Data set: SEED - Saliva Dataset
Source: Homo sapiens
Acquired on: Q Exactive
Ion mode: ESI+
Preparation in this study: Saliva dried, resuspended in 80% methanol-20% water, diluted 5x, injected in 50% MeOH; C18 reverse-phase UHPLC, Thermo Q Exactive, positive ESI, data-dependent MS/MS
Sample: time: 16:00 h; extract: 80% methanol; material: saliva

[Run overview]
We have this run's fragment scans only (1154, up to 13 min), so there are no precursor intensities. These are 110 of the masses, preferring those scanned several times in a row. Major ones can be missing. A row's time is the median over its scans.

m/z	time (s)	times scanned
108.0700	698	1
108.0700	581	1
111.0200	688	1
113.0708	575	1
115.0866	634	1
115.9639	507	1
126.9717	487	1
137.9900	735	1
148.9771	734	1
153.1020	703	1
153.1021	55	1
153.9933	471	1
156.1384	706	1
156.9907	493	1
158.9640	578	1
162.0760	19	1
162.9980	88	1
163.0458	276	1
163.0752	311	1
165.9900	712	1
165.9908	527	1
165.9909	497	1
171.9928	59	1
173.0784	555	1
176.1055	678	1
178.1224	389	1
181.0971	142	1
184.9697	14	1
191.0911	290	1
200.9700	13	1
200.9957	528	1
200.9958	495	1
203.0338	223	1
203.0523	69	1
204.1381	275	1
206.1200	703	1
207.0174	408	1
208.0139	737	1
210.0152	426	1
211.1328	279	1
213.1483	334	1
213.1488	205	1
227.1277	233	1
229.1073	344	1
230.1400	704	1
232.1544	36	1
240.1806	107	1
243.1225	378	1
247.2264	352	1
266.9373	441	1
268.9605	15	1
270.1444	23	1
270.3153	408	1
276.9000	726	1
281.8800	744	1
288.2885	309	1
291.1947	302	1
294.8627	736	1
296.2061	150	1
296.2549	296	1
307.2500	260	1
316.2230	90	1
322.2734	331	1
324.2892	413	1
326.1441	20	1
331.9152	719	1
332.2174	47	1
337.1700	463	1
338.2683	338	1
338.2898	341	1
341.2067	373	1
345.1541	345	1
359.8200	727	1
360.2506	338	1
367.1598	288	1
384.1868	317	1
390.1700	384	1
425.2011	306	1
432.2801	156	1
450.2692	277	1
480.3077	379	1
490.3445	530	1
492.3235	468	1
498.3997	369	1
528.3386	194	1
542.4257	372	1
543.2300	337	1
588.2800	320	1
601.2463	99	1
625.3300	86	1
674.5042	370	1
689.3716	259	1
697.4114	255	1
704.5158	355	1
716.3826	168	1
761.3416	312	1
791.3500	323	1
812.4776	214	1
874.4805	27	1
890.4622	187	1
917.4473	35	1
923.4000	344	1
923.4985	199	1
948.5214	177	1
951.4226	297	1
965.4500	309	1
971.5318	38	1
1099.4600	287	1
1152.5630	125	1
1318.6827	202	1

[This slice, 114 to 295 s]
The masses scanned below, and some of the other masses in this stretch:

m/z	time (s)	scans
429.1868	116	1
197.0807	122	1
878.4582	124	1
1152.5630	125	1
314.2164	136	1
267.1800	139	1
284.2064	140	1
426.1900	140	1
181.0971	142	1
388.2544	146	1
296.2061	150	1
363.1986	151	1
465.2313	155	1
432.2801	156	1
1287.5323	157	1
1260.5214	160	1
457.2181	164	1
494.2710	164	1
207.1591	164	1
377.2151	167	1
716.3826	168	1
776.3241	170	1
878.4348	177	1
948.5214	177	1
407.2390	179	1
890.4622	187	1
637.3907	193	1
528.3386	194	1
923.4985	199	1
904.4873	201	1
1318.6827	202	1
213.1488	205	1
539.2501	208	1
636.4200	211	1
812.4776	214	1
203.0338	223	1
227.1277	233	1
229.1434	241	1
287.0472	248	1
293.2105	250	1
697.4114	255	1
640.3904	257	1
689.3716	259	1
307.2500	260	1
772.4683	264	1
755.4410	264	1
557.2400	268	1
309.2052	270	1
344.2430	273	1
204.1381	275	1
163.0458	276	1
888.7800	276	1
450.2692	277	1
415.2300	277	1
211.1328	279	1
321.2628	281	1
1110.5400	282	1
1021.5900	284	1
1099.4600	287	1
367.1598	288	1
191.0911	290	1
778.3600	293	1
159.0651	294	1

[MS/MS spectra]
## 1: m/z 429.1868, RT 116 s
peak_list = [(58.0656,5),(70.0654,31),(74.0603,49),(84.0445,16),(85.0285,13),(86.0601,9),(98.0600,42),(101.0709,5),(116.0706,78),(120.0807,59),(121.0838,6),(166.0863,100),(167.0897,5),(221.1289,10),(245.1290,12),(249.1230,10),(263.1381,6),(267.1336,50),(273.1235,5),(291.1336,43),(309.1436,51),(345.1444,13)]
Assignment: Precursor loses C6H10O5 to 267.1336. Fragments with one fitting formula: 120.0807 C8H10N+, 116.0706 C5H10NO2+, 101.0709 C4H9N2O+, 98.0600 C5H8NO+, 86.0601 C4H8NO+, 85.0285 C4H5O2+, 84.0445 C4H6NO+, 74.0603 C3H8NO+, 70.0654 C4H8N+, 58.0656 C3H8N+. Ranked ion formulas (unconfirmed): C19H29N2O9+, score 0.50.

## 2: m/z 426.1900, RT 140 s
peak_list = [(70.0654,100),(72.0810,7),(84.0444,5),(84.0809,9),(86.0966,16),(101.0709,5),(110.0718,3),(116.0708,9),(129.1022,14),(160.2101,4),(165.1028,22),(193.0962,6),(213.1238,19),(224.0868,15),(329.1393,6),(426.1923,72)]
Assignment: Fragments with one fitting formula: 129.1022 C6H13N2O+, 116.0708 C5H10NO2+, 86.0966 C5H12N+, 84.0809 C5H10N+, 72.0810 C4H10N+, 70.0654 C4H8N+.

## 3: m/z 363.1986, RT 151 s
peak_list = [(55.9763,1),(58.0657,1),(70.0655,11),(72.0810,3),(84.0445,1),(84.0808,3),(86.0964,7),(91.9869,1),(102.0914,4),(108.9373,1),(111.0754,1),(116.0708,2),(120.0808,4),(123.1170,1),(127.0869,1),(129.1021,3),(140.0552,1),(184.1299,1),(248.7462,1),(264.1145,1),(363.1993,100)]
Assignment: Fragments with one fitting formula: 127.0869 C6H11N2O+, 123.1170 C9H15+, 120.0808 C8H10N+, 116.0708 C5H10NO2+, 102.0914 C5H12NO+, 86.0964 C5H12N+, 84.0808 C5H10N+, 84.0445 C4H6NO+, 72.0810 C4H10N+, 70.0655 C4H8N+, 58.0657 C3H8N+. Ranked ion formulas (unconfirmed): C13H27N6O6+, score 0.16.

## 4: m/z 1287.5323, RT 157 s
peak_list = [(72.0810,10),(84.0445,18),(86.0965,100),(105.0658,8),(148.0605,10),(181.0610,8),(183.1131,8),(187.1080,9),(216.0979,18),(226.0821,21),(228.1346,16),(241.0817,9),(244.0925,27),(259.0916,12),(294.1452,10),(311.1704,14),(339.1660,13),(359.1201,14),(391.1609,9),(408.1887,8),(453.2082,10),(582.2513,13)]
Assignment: Fragments with one fitting formula: 105.0658 C3H9N2O2+, 86.0965 C5H12N+, 84.0445 C4H6NO+, 72.0810 C4H10N+.

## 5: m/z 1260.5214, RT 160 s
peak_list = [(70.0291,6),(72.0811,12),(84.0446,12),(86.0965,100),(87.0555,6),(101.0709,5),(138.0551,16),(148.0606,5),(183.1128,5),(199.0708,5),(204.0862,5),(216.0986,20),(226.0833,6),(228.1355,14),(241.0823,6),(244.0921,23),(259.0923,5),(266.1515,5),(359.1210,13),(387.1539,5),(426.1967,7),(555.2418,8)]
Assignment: Fragments with one fitting formula: 138.0551 C7H8NO2+, 87.0555 C3H7N2O+, 86.0965 C5H12N+, 84.0446 C4H6NO+, 72.0811 C4H10N+, 70.0291 C3H4NO+.

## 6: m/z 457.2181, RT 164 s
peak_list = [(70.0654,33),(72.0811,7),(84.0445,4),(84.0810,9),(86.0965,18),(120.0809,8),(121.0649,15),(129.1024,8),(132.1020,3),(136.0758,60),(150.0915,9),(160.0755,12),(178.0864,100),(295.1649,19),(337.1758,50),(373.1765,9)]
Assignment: Likely formula C21H32N2O9 ([M+H]+, ion C21H33N2O9+). Estimated probability 0.74.
Peaks:
70.0654 C4H8N+
72.0811 C4H10N+
84.0810 C5H10N+
86.0965 C5H12N+
120.0809 C8H10N+
121.0649 C8H9O+
129.1024 C6H13N2O+
136.0758 C8H10NO+
150.0915 C9H12NO+
160.0755 C10H10NO+
178.0864 C10H12NO2+
295.1649 C15H23N2O4+
337.1758 C17H25N2O5+
373.1765 C20H25N2O5+

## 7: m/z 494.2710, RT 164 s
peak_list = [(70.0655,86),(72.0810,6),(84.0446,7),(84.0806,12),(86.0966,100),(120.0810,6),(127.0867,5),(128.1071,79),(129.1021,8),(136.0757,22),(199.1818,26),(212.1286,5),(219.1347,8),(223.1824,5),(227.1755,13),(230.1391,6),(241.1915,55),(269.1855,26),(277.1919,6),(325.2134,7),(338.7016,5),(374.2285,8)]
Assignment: Ion formula probably C21H40N3O10+. Estimated probability 0.53.
Peaks:
70.0655 C4H8N+
72.0810 C4H10N+
84.0446 C4H6NO+
84.0806 C5H10N+
86.0966 C5H12N+
120.0810 C8H10N+
127.0867 C6H11N2O+
128.1071 C7H14NO+
129.1021 C6H13N2O+
136.0757 C8H10NO+
212.1286 C11H18NO3+
219.1347 C9H19N2O4+
227.1755 C12H23N2O2+
230.1391 C11H20NO4+
241.1915 C13H25N2O2+
269.1855 C14H25N2O3+
325.2134 C17H29N2O4+
374.2285 C17H32N3O6+

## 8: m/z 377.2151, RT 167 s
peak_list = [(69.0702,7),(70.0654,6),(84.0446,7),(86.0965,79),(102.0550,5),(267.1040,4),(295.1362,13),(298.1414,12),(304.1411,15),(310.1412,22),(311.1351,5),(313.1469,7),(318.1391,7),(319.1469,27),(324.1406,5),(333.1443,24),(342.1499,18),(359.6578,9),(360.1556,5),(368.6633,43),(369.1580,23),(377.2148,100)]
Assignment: Fragments with one fitting formula: 102.0550 C4H8NO2+, 86.0965 C5H12N+, 84.0446 C4H6NO+, 70.0654 C4H8N+, 69.0702 C5H9+.

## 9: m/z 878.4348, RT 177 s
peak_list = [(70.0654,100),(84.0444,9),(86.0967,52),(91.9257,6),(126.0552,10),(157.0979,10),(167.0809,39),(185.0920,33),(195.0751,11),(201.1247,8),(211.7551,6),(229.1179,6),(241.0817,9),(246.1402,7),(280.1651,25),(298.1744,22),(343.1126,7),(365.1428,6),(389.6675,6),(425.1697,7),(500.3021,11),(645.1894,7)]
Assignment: Fragments with one fitting formula: 126.0552 C6H8NO2+, 86.0967 C5H12N+, 84.0444 C4H6NO+, 70.0654 C4H8N+.

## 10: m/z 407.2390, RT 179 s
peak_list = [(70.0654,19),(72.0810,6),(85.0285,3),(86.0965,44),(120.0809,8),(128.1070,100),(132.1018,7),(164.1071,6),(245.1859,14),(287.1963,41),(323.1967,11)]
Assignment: Precursor loses C6H10O5 to 245.1859. Fragments with one fitting formula: 164.1071 C10H14NO+, 128.1070 C7H14NO+, 120.0809 C8H10N+, 86.0965 C5H12N+, 72.0810 C4H10N+, 70.0654 C4H8N+. Ranked ion formulas (unconfirmed): C18H35N2O8+, score 0.37.

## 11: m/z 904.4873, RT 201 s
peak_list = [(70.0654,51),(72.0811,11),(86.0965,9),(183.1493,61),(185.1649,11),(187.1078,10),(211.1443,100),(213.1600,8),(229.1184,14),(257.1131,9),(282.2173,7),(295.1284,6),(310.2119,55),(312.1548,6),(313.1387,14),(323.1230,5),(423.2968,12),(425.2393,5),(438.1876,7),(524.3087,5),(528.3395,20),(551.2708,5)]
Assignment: Fragments with one fitting formula: 86.0965 C5H12N+, 72.0811 C4H10N+, 70.0654 C4H8N+.

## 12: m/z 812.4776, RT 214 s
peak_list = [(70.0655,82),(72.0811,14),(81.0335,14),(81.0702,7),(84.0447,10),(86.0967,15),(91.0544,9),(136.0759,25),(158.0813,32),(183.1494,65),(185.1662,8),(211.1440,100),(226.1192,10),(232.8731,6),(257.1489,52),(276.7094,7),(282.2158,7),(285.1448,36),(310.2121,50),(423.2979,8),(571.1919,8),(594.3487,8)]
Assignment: Fragments with one fitting formula: 158.0813 C7H12NO3+, 136.0759 C8H10NO+, 91.0544 C7H7+, 86.0967 C5H12N+, 84.0447 C4H6NO+, 81.0702 C6H9+, 81.0335 C5H5O+, 72.0811 C4H10N+, 70.0655 C4H8N+.

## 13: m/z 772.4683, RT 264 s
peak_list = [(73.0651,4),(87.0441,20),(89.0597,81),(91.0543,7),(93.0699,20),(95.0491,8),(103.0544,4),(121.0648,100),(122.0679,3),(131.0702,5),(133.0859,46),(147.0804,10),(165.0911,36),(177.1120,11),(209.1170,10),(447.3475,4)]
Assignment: Likely OCCOCCOCCOCCOCCOCCOCCOCCOCCOCCOCCOCCOCCOCCOCCOc1ccccc1 (C36H66O16, [M+NH4]+). Estimated probability 0.72. Class: Phenol ethers.
Candidates for C36H66O16 [M+NH4]+, with the chance of each:
OCCOCCOCCOCCOCCOCCOCCOCCOCCOCCOCCOCCOCCOCCOCCOc1ccccc1 (72%)
not listed (28%)
Peaks:
87.0441 C4H7O2+
89.0597 C4H9O2+
91.0543 C7H7+
93.0699 C7H9+
95.0491 C6H7O+
121.0648 C8H9O+
131.0702 C6H11O3+
133.0859 C6H13O3+
147.0804 C10H11O+
165.0911 C10H13O2+
177.1120 C8H17O4+
209.1170 C12H17O3+

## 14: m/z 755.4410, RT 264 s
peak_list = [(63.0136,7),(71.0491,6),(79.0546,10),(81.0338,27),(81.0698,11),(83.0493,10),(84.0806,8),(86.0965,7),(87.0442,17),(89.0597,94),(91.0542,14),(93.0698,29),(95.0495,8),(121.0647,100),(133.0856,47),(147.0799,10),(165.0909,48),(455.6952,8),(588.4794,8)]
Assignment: Appears at about the same time as scan 13, and the two masses fit one molecule, C36H66O16, as [M+NH4]+ there and [M+H]+ here. The ion is then C36H67O16+.
Candidates for C36H66O16 [M+H]+, with the chance of each:
OCCOCCOCCOCCOCCOCCOCCOCCOCCOCCOCCOCCOCCOCCOCCOc1ccccc1 (43%)
not listed (57%)
Peaks:
71.0491 C4H7O+
79.0546 C6H7+
81.0338 C5H5O+
81.0698 C6H9+
83.0493 C5H7O+
87.0442 C4H7O2+
89.0597 C4H9O2+
91.0542 C7H7+
93.0698 C7H9+
95.0495 C6H7O+
121.0647 C8H9O+
133.0856 C6H13O3+
147.0799 C10H11O+
165.0909 C10H13O2+

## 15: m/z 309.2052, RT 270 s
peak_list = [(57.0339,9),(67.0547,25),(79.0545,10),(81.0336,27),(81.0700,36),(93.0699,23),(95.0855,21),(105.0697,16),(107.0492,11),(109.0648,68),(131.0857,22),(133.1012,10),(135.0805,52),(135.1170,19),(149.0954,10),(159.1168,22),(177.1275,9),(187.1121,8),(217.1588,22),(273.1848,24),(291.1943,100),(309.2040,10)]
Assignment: The ion is C18H29O4+. Estimated probability 1.00.
Peaks:
57.0339 C3H5O+
67.0547 C5H7+
79.0545 C6H7+
81.0336 C5H5O+
81.0700 C6H9+
93.0699 C7H9+
95.0855 C7H11+
105.0697 C8H9+
107.0492 C7H7O+
109.0648 C7H9O+
131.0857 C10H11+
133.1012 C10H13+
135.0805 C9H11O+
135.1170 C10H15+
149.0954 C10H13O+
159.1168 C12H15+
177.1275 C12H17O+
217.1588 C15H21O+
273.1848 C18H25O2+
291.1943 C18H27O3+
309.2040 C18H29O4+ precursor

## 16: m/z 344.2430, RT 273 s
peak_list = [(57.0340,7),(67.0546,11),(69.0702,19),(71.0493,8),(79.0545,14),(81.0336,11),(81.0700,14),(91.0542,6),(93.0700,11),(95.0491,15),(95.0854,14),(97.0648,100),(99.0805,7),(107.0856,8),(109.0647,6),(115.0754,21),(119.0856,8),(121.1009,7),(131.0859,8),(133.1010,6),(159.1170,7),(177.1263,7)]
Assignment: Likely formula C18H30O5 ([M+NH4]+, ion C18H34NO5+). Estimated probability 0.96.
Peaks:
57.0340 C3H5O+
67.0546 C5H7+
69.0702 C5H9+
71.0493 C4H7O+
79.0545 C6H7+
81.0336 C5H5O+
81.0700 C6H9+
91.0542 C7H7+
93.0700 C7H9+
95.0491 C6H7O+
95.0854 C7H11+
97.0648 C6H9O+
99.0805 C6H11O+
107.0856 C8H11+
109.0647 C7H9O+
115.0754 C6H11O2+
119.0856 C9H11+
121.1009 C9H13+
131.0859 C10H11+
133.1010 C10H13+
159.1170 C12H15+

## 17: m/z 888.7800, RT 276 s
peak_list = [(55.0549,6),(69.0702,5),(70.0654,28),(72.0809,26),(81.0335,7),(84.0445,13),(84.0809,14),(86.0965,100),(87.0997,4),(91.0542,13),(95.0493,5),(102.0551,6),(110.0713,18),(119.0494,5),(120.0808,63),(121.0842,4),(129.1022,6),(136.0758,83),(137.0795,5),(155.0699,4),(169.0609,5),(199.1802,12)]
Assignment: Fragments with one fitting formula: 136.0758 C8H10NO+, 129.1022 C6H13N2O+, 120.0808 C8H10N+, 110.0713 C5H8N3+, 102.0551 C4H8NO2+, 91.0542 C7H7+, 86.0965 C5H12N+, 84.0809 C5H10N+, 84.0445 C4H6NO+, 81.0335 C5H5O+, 72.0809 C4H10N+, 70.0654 C4H8N+, 69.0702 C5H9+, 55.0549 C4H7+.

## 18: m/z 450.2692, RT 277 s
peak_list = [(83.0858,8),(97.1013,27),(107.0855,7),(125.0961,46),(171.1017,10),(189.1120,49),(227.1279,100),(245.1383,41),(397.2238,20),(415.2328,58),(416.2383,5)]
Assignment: Ion formula probably C21H40NO9+.
Peaks:
83.0858 C6H11+
97.1013 C7H13+
107.0855 C8H11+
125.0961 C8H13O+
171.1017 C9H15O3+
189.1120 C9H17O4+
227.1279 C12H19O4+
245.1383 C12H21O5+
397.2238 C21H33O7+
415.2328 C21H35O8+

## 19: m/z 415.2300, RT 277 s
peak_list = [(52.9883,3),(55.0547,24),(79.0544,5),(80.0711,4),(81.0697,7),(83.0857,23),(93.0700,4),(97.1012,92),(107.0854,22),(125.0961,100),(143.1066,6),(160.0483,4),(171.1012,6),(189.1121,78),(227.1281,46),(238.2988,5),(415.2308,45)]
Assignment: The ion is C21H35O8+. Estimated probability 0.96.
Peaks:
55.0547 C4H7+
79.0544 C6H7+
81.0697 C6H9+
83.0857 C6H11+
93.0700 C7H9+
97.1012 C7H13+
107.0854 C8H11+
125.0961 C8H13O+
143.1066 C8H15O2+
171.1012 C9H15O3+
189.1121 C9H17O4+
227.1281 C12H19O4+
415.2308 C21H35O8+ precursor

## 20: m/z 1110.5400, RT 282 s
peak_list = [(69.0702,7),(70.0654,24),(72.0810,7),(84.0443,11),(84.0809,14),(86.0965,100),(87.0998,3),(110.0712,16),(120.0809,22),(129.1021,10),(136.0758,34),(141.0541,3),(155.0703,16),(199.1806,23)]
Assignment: Fragments with one fitting formula: 155.0703 C8H11O3+, 136.0758 C8H10NO+, 120.0809 C8H10N+, 110.0712 C5H8N3+, 86.0965 C5H12N+, 84.0809 C5H10N+, 84.0443 C4H6NO+, 72.0810 C4H10N+, 70.0654 C4H8N+, 69.0702 C5H9+.

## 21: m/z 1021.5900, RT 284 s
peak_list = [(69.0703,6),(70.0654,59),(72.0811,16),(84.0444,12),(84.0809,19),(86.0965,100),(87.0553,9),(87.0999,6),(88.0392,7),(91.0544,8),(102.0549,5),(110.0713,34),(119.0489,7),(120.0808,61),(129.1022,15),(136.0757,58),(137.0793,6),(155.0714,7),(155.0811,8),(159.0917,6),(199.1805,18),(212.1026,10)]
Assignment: Fragments with one fitting formula: 159.0917 C10H11N2+, 136.0757 C8H10NO+, 129.1022 C6H13N2O+, 120.0808 C8H10N+, 110.0713 C5H8N3+, 102.0549 C4H8NO2+, 91.0544 C7H7+, 88.0392 C3H6NO2+, 87.0553 C3H7N2O+, 86.0965 C5H12N+, 84.0809 C5H10N+, 84.0444 C4H6NO+, 72.0811 C4H10N+, 70.0654 C4H8N+, 69.0703 C5H9+.

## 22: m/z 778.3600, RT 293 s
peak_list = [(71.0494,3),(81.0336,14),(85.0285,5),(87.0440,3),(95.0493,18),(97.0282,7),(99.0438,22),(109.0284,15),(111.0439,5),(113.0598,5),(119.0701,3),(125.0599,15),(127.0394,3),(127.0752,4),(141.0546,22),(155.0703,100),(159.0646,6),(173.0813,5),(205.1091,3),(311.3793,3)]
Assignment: Fragments with one fitting formula: 155.0703 C8H11O3+, 141.0546 C7H9O3+, 125.0599 C7H9O2+, 95.0493 C6H7O+, 85.0285 C4H5O2+, 81.0336 C5H5O+.

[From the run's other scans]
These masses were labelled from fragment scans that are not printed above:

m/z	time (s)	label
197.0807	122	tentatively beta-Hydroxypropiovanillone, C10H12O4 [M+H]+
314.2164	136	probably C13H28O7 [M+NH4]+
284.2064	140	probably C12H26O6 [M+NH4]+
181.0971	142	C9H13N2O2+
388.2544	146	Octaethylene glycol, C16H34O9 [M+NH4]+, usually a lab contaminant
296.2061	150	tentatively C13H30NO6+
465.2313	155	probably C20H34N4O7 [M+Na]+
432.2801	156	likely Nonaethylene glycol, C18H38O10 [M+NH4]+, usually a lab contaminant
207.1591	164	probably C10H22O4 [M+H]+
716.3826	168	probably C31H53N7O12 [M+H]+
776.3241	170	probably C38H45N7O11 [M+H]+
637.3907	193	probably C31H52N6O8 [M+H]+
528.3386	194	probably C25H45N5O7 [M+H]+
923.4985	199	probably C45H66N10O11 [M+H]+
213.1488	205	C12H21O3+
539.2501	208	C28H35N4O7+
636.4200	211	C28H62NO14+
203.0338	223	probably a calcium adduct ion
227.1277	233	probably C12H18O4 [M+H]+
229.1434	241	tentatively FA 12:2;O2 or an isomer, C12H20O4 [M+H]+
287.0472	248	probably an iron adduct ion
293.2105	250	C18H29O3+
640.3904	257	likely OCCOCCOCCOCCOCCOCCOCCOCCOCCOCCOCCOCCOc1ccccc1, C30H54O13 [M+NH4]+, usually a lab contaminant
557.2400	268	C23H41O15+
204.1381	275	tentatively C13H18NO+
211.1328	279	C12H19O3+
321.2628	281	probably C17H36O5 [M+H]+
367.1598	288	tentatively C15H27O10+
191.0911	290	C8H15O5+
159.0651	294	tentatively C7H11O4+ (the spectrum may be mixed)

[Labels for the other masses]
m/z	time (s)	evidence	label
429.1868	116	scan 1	unknown
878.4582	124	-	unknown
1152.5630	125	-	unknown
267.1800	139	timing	probably [M+H]+ of the molecule that gives 284.2064 (C12H26O6)
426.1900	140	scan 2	unknown
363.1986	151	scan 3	unknown
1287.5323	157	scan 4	unknown
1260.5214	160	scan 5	unknown
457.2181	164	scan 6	probably C21H32N2O9 [M+H]+
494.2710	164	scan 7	tentatively C21H40N3O10+
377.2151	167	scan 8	unknown
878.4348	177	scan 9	unknown
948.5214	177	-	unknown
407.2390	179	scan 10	unknown
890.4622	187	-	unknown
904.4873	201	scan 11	unknown
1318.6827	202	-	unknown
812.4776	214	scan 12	unknown
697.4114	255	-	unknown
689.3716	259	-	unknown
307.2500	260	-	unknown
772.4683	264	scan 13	likely OCCOCCOCCOCCOCCOCCOCCOCCOCCOCCOCCOCCOCCOCCOCCOc1ccccc1, C36H66O16 [M+NH4]+, usually a lab contaminant
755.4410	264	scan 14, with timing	probably [M+H]+ of the molecule that gives 772.4683 (C36H66O16), usually a lab contaminant
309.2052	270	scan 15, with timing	probably [M+H-H2O]+ of the molecule that gives 344.2430 (C18H30O5)
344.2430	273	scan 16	probably C18H30O5 [M+NH4]+
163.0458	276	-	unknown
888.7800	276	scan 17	unknown
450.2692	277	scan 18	tentatively C21H40NO9+
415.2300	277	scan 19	C21H35O8+
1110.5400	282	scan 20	unknown
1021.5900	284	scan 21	unknown
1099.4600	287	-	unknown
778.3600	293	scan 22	unknown

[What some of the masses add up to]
- At 140 s, 2 masses probably come from one molecule, C12H26O6: 284.2064 [M+NH4]+ and 267.1800 [M+H]+.
- At 264 s, 2 masses probably come from one molecule, likely OCCOCCOCCOCCOCCOCCOCCOCCOCCOCCOCCOCCOCCOCCOCCOc1ccccc1 (C36H66O16), usually a lab contaminant: 772.4683 [M+NH4]+ and 755.4410 [M+H]+.
- At 273 s, 2 masses probably come from one molecule, C18H30O5: 344.2430 [M+NH4]+ and 309.2052 [M+H-H2O]+.